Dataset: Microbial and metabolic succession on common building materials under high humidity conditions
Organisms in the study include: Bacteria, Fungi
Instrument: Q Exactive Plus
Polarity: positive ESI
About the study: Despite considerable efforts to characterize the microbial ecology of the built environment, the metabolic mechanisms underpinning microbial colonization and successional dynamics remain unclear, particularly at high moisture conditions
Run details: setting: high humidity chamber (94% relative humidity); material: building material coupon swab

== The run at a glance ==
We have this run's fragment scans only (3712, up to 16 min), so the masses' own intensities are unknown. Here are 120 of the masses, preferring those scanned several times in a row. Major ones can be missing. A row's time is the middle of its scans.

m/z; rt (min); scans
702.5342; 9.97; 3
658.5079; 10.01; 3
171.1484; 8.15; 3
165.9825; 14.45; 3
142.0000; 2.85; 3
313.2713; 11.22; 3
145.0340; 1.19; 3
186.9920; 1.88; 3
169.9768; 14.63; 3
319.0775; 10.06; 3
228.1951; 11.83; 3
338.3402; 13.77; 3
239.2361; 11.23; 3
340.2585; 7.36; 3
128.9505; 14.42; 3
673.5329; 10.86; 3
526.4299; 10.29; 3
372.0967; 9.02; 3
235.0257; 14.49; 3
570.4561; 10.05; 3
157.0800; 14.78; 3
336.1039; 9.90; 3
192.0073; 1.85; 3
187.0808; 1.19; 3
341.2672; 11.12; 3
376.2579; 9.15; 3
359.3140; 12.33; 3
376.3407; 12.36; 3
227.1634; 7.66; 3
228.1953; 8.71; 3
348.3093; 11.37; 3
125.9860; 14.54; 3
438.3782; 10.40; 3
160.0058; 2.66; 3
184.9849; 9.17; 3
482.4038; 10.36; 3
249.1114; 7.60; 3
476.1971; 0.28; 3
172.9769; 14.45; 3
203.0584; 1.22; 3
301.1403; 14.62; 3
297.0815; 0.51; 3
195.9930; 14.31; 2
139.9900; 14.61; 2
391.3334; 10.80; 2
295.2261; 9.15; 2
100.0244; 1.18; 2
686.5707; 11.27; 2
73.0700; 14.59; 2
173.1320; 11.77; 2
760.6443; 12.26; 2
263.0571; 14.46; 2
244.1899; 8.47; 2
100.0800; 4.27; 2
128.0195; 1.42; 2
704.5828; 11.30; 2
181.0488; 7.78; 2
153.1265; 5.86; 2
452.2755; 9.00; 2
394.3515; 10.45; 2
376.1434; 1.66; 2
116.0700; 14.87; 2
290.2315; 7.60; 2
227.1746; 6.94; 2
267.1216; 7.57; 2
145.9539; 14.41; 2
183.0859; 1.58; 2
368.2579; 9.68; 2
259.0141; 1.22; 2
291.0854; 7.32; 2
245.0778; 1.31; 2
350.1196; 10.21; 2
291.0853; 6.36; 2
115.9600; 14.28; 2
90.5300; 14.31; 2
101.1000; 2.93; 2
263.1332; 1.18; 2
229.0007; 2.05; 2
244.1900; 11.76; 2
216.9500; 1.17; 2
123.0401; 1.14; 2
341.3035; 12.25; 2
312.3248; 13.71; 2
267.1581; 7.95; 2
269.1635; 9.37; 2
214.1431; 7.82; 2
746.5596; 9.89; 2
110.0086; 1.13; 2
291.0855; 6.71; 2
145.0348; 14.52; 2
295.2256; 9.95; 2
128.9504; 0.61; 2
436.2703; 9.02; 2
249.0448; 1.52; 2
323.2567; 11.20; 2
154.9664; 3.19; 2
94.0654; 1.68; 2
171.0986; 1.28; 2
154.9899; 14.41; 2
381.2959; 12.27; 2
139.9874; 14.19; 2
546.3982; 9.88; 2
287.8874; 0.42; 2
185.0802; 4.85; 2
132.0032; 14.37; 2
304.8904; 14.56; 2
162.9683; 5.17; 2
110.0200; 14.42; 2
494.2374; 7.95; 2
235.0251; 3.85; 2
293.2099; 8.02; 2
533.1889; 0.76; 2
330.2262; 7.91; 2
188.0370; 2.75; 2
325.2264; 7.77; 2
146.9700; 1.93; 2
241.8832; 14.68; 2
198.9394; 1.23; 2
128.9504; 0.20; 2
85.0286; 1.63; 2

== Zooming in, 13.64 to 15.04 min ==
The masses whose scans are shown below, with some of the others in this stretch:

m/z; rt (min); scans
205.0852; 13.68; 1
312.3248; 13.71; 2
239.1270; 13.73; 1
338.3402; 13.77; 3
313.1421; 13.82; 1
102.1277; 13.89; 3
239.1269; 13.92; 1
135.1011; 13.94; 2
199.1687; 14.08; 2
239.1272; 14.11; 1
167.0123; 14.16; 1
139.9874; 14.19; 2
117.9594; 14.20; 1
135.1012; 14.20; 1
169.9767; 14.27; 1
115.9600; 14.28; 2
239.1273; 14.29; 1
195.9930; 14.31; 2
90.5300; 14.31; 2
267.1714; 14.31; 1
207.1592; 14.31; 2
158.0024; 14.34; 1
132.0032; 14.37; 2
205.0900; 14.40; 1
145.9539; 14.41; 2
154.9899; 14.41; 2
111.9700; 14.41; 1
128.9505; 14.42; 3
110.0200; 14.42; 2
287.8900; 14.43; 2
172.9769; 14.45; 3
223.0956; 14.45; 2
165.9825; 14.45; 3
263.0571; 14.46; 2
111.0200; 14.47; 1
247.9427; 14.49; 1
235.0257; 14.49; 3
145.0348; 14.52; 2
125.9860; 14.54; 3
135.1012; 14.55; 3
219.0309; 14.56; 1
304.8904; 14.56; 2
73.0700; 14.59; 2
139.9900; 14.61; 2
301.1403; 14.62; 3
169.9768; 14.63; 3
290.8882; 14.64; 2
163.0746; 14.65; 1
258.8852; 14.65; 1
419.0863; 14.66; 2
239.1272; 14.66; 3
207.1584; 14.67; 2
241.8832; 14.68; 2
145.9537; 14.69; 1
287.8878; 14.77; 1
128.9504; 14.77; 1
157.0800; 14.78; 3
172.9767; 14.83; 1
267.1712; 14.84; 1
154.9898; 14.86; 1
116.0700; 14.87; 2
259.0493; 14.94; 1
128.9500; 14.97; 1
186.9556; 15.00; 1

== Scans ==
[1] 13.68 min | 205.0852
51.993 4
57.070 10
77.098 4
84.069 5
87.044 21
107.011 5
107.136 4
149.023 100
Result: Ion formula C12H13O3+; adduct and structure open. Confidence 1.00.
Fragment ions:
149.023 = C8H5O3+
87.044 = C4H7O2+
57.070 = C4H9+

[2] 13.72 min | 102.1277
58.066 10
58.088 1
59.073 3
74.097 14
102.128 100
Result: Likely formula C6H15N ([M+H]+, ion C6H16N+). Confidence 0.98. Likely class: Organonitrogen compounds.
Fragment ions:
102.128 = C6H16N+ precursor
74.097 = C4H12N+
58.066 = C3H8N+

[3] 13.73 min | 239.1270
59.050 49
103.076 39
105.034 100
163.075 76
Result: Likely formula C13H18O4 ([M+H]+, ion C13H19O4+). Confidence 0.99.
Structure candidates for C13H18O4 [M+H]+, most likely first:
2-[2-(2-methoxyethoxy)ethoxy]-1-phenylethanone, COCCOCCOCC(=O)c1ccccc1: 0.14
1-(2-hydroxypropoxy)propan-2-yl benzoate, CC(O)COCC(C)OC(=O)c1ccccc1: 0.09
not listed: 0.77
Fragment ions:
163.075 = C10H11O2+
105.034 = C7H5O+
103.076 = C5H11O2+
59.050 = C3H7O+

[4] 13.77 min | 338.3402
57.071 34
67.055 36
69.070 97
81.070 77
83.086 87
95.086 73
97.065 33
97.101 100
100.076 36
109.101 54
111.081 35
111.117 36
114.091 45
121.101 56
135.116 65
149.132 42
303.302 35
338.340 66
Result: Lipid FA 22:1 amide (C22H43NO, [M+H]+), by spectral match. Class: fatty acid amide.
Fragment ions:
338.340 = C22H44NO+ precursor
149.132 = C11H17+
135.116 = C10H15+
121.101 = C9H13+
114.091 = C6H12NO+
111.117 = C8H15+
111.081 = C7H11O+
109.101 = C8H13+
100.076 = C5H10NO+
97.101 = C7H13+
97.065 = C6H9O+
95.086 = C7H11+
83.086 = C6H11+
81.070 = C6H9+
69.070 = C5H9+
67.055 = C5H7+
57.071 = C4H9+

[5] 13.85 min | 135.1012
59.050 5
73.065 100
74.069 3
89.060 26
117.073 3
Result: Ion formula C6H15O3+; adduct and structure open. Confidence 1.00. Likely class: Organooxygen compounds.
Fragment ions:
89.060 = C4H9O2+
73.065 = C4H9O+
59.050 = C3H7O+

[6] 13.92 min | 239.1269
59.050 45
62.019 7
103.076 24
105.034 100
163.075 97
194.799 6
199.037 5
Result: Likely formula C13H18O4 ([M+H]+, ion C13H19O4+). Confidence 0.98.
Structure candidates for C13H18O4 [M+H]+, most likely first:
2-[2-(2-methoxyethoxy)ethoxy]-1-phenylethanone, COCCOCCOCC(=O)c1ccccc1: 0.14
1-(2-hydroxypropoxy)propan-2-yl benzoate, CC(O)COCC(C)OC(=O)c1ccccc1: 0.09
not listed: 0.77
Fragment ions:
163.075 = C10H11O2+
105.034 = C7H5O+
103.076 = C5H11O2+
59.050 = C3H7O+

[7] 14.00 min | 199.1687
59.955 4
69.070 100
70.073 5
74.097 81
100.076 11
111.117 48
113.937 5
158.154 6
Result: Likely formula C12H22O2 ([M+H]+, ion C12H23O2+). Confidence 0.97.
Fragment ions:
111.117 = C8H15+
69.070 = C5H9+

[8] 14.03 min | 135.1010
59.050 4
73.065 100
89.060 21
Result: Ion formula C6H15O3+; adduct and structure open. Confidence 1.00. Likely class: Organooxygen compounds.
Fragment ions:
89.060 = C4H9O2+
73.065 = C4H9O+
59.050 = C3H7O+

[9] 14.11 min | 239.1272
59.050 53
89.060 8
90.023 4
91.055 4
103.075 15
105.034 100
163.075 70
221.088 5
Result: Likely formula C13H18O4 ([M+H]+, ion C13H19O4+). Confidence 0.99.
Structure candidates for C13H18O4 [M+H]+, most likely first:
2-[2-(2-methoxyethoxy)ethoxy]-1-phenylethanone, COCCOCCOCC(=O)c1ccccc1: 0.14
1-(2-hydroxypropoxy)propan-2-yl benzoate, CC(O)COCC(C)OC(=O)c1ccccc1: 0.09
not listed: 0.77
Fragment ions:
163.075 = C10H11O2+
105.034 = C7H5O+
103.075 = C5H11O2+
91.055 = C7H7+
89.060 = C4H9O2+
59.050 = C3H7O+

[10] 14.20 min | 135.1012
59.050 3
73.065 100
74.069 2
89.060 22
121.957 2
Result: Ion formula C6H15O3+; adduct and structure open. Confidence 1.00. Likely class: Organooxygen compounds.
Fragment ions:
89.060 = C4H9O2+
73.065 = C4H9O+

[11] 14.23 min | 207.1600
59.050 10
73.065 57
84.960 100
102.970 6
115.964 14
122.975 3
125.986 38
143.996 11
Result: Likely formula C10H22O4 ([M+H]+, ion C10H23O4+). Some main peaks are unassigned, so the spectrum may be mixed.

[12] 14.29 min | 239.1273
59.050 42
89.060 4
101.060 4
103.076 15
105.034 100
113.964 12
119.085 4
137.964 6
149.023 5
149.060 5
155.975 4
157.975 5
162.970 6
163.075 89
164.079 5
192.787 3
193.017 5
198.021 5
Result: Likely formula C13H18O4 ([M+H]+, ion C13H19O4+). Confidence 0.97.
Structure candidates for C13H18O4 [M+H]+, most likely first:
2-[2-(2-methoxyethoxy)ethoxy]-1-phenylethanone, COCCOCCOCC(=O)c1ccccc1: 0.14
1-(2-hydroxypropoxy)propan-2-yl benzoate, CC(O)COCC(C)OC(=O)c1ccccc1: 0.09
not listed: 0.77
Fragment ions:
163.075 = C10H11O2+
149.060 = C9H9O2+
105.034 = C7H5O+
103.076 = C5H11O2+
89.060 = C4H9O2+
59.050 = C3H7O+

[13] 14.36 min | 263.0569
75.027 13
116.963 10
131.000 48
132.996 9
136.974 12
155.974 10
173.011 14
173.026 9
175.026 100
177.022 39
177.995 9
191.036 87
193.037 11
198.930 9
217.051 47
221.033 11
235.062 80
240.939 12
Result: Ion formula probably C13H12ClN2O2+. Confidence 0.54.
Fragment ions:
235.062 = C12H12ClN2O+
217.051 = C12H10ClN2+
191.036 = C10H8ClN2+
177.022 = C9H6ClN2+
175.026 = C6H8ClN2O2+
173.011 = C6H6ClN2O2+
131.000 = C4H4ClN2O+

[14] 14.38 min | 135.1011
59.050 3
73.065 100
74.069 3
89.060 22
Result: Ion formula C6H15O3+; adduct and structure open. Confidence 1.00. Likely class: Organooxygen compounds.
Fragment ions:
89.060 = C4H9O2+
73.065 = C4H9O+

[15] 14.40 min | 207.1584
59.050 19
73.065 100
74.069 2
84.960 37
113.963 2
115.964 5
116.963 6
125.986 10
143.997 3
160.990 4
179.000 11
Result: Likely formula C10H22O4 ([M+H]+, ion C10H23O4+). Confidence 0.93. Likely class: Organooxygen compounds.
Structure candidates for C10H22O4 [M+H]+, most likely first:
COCC(C)OCC(C)OCC(C)O: 0.29
2-[2-(2-methoxypropoxy)propoxy]propan-1-ol, COC(C)COC(C)COC(C)CO: 0.11
2-[1-(1-methoxypropan-2-yloxy)propan-2-yloxy]propan-1-ol, COCC(C)OCC(C)OC(C)CO: 0.04
1-[1-(2-methoxypropoxy)propan-2-yloxy]propan-2-ol, COC(C)COCC(C)OCC(C)O: 0.04
not listed: 0.52
Fragment ions:
73.065 = C4H9O+
59.050 = C3H7O+

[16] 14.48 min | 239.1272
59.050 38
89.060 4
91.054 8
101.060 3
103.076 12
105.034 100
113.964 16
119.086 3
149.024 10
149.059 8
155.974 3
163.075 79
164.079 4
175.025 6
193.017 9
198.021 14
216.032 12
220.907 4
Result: Likely formula C13H18O4 ([M+H]+, ion C13H19O4+). Confidence 0.96.
Structure candidates for C13H18O4 [M+H]+, most likely first:
2-[2-(2-methoxyethoxy)ethoxy]-1-phenylethanone, COCCOCCOCC(=O)c1ccccc1: 0.14
1-(2-hydroxypropoxy)propan-2-yl benzoate, CC(O)COCC(C)OC(=O)c1ccccc1: 0.09
not listed: 0.77
Fragment ions:
163.075 = C10H11O2+
149.059 = C9H9O2+
105.034 = C7H5O+
103.076 = C5H11O2+
91.054 = C7H7+
89.060 = C4H9O2+
59.050 = C3H7O+

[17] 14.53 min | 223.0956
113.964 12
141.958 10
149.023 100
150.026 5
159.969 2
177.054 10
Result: [M+H]+ of C12H14O4: Diethyl phthalate, CCOC(=O)c1ccccc1C(=O)OCC. Confidence 0.95. Likely class: Benzene and substituted derivatives.
Structure candidates for C12H14O4 [M+H]+, most likely first:
Diethyl phthalate, CCOC(=O)c1ccccc1C(=O)OCC: 0.95
not listed: 0.05
Fragment ions:
177.054 = C10H9O3+
149.023 = C8H5O3+

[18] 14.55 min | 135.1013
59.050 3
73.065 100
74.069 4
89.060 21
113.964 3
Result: Ion formula C6H15O3+; adduct and structure open. Confidence 1.00. Likely class: Organooxygen compounds.
Fragment ions:
89.060 = C4H9O2+
73.065 = C4H9O+

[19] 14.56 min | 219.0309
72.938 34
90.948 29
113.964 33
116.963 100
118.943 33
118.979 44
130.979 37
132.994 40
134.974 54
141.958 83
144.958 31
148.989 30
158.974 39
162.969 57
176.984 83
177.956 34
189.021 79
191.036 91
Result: Reads as iron adduct ion (FeC7H15O4+). Confidence 0.94.

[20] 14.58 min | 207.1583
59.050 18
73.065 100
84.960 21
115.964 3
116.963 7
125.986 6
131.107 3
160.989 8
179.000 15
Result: Likely formula C10H22O4 ([M+H]+, ion C10H23O4+). Confidence 0.94. Likely class: Organooxygen compounds.
Structure candidates for C10H22O4 [M+H]+, most likely first:
COCC(C)OCC(C)OCC(C)O: 0.42
2-[2-(2-methoxypropoxy)propoxy]propan-1-ol, COC(C)COC(C)COC(C)CO: 0.08
1-[2-(2-methoxypropoxy)propoxy]propan-2-ol, COC(C)COC(C)COCC(C)O: 0.04
1-[2-(1-methoxypropan-2-yloxy)propoxy]propan-2-ol, COCC(C)OC(C)COCC(C)O: 0.03
1-[1-(2-methoxypropoxy)propan-2-yloxy]propan-2-ol, COC(C)COCC(C)OCC(C)O: 0.03
not listed: 0.40
Fragment ions:
73.065 = C4H9O+
59.050 = C3H7O+

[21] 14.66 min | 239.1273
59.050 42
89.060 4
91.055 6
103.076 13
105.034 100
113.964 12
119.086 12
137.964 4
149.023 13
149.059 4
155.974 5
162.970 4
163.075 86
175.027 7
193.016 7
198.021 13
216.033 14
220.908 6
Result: Likely formula C13H18O4 ([M+H]+, ion C13H19O4+). Confidence 0.96.
Structure candidates for C13H18O4 [M+H]+, most likely first:
2-[2-(2-methoxyethoxy)ethoxy]-1-phenylethanone, COCCOCCOCC(=O)c1ccccc1: 0.14
1-(2-hydroxypropoxy)propan-2-yl benzoate, CC(O)COCC(C)OC(=O)c1ccccc1: 0.09
not listed: 0.77
Fragment ions:
163.075 = C10H11O2+
119.086 = C9H11+
105.034 = C7H5O+
103.076 = C5H11O2+
91.055 = C7H7+
59.050 = C3H7O+

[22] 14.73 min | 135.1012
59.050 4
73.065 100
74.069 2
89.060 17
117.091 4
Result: Ion formula C6H15O3+; adduct and structure open. Confidence 1.00. Likely class: Organooxygen compounds.
Fragment ions:
89.060 = C4H9O2+
73.065 = C4H9O+
59.050 = C3H7O+

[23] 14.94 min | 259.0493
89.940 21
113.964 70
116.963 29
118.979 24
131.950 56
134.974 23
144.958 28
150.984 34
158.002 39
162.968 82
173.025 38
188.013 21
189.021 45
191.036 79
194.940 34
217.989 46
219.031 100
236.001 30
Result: Reads as iron adduct ion (FeC9H17NO4+). Confidence 0.93.

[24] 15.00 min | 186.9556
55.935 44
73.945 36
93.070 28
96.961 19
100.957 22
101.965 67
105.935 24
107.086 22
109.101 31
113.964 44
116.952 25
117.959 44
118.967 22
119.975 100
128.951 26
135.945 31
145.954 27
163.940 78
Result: Likely inorganic or metal-containing ion. Confidence 0.80.

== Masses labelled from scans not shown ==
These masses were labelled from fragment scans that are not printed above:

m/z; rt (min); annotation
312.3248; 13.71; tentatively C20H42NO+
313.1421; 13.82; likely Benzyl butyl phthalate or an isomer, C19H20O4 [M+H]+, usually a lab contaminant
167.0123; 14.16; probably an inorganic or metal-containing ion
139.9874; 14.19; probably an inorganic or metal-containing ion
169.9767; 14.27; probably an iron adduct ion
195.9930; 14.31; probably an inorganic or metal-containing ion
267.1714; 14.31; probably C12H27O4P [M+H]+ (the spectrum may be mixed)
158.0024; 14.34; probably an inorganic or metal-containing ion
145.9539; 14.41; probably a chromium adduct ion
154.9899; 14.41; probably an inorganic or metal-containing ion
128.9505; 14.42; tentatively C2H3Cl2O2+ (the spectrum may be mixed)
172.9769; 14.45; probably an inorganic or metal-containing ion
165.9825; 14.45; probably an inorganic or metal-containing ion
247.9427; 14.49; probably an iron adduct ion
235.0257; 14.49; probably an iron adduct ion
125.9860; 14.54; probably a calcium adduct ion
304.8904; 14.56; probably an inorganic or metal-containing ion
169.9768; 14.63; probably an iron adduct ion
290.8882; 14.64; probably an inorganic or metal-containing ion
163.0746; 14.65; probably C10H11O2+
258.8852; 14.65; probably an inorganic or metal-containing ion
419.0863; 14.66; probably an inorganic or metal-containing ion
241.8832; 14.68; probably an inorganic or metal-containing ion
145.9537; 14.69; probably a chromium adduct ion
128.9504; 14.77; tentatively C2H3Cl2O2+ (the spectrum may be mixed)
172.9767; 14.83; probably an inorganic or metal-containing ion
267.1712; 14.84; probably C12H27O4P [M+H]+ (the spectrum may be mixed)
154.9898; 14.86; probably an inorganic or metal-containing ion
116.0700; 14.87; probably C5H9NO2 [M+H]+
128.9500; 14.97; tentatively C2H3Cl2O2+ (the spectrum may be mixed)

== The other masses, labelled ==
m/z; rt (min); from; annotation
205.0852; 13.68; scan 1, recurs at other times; C12H13O3+ (perhaps background, or a peak's tail)
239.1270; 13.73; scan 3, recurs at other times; probably C13H18O4 [M+H]+ (perhaps background, or a peak's tail)
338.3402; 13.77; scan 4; putatively FA 22:1 amide, C22H43NO [M+H]+, usually a lab contaminant
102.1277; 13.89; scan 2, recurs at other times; probably C6H15N [M+H]+ (perhaps background, or a peak's tail)
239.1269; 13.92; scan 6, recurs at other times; probably C13H18O4 [M+H]+ (perhaps background, or a peak's tail)
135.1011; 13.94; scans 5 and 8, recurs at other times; C6H15O3+ (perhaps background, or a peak's tail)
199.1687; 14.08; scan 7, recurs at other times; probably C12H22O2 [M+H]+ (perhaps background, or a peak's tail)
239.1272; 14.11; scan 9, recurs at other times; probably C13H18O4 [M+H]+ (perhaps background, or a peak's tail)
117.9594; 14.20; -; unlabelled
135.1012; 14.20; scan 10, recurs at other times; C6H15O3+ (perhaps background, or a peak's tail)
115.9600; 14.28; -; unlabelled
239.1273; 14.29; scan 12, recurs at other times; probably C13H18O4 [M+H]+ (perhaps background, or a peak's tail)
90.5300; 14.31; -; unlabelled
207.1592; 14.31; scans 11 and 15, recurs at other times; probably C10H22O4 [M+H]+ (the spectrum may be mixed) (perhaps background, or a peak's tail)
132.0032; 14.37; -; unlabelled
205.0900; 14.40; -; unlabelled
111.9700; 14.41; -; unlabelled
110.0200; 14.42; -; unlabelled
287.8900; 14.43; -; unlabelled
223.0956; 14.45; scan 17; Diethyl phthalate, C12H14O4 [M+H]+, usually a lab contaminant
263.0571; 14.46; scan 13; tentatively C13H12ClN2O2+
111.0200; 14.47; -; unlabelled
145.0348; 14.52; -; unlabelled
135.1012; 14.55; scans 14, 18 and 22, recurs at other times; C6H15O3+ (perhaps background, or a peak's tail)
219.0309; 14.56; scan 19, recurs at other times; probably an iron adduct ion (perhaps background, or a peak's tail)
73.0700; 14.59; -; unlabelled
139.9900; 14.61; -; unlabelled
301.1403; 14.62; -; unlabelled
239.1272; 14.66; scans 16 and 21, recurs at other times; probably C13H18O4 [M+H]+ (perhaps background, or a peak's tail)
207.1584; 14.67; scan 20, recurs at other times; probably C10H22O4 [M+H]+ (perhaps background, or a peak's tail)
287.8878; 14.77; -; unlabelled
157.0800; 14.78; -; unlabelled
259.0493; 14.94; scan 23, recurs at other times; probably an iron adduct ion (perhaps background, or a peak's tail)
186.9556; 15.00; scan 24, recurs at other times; probably an inorganic or metal-containing ion (perhaps background, or a peak's tail)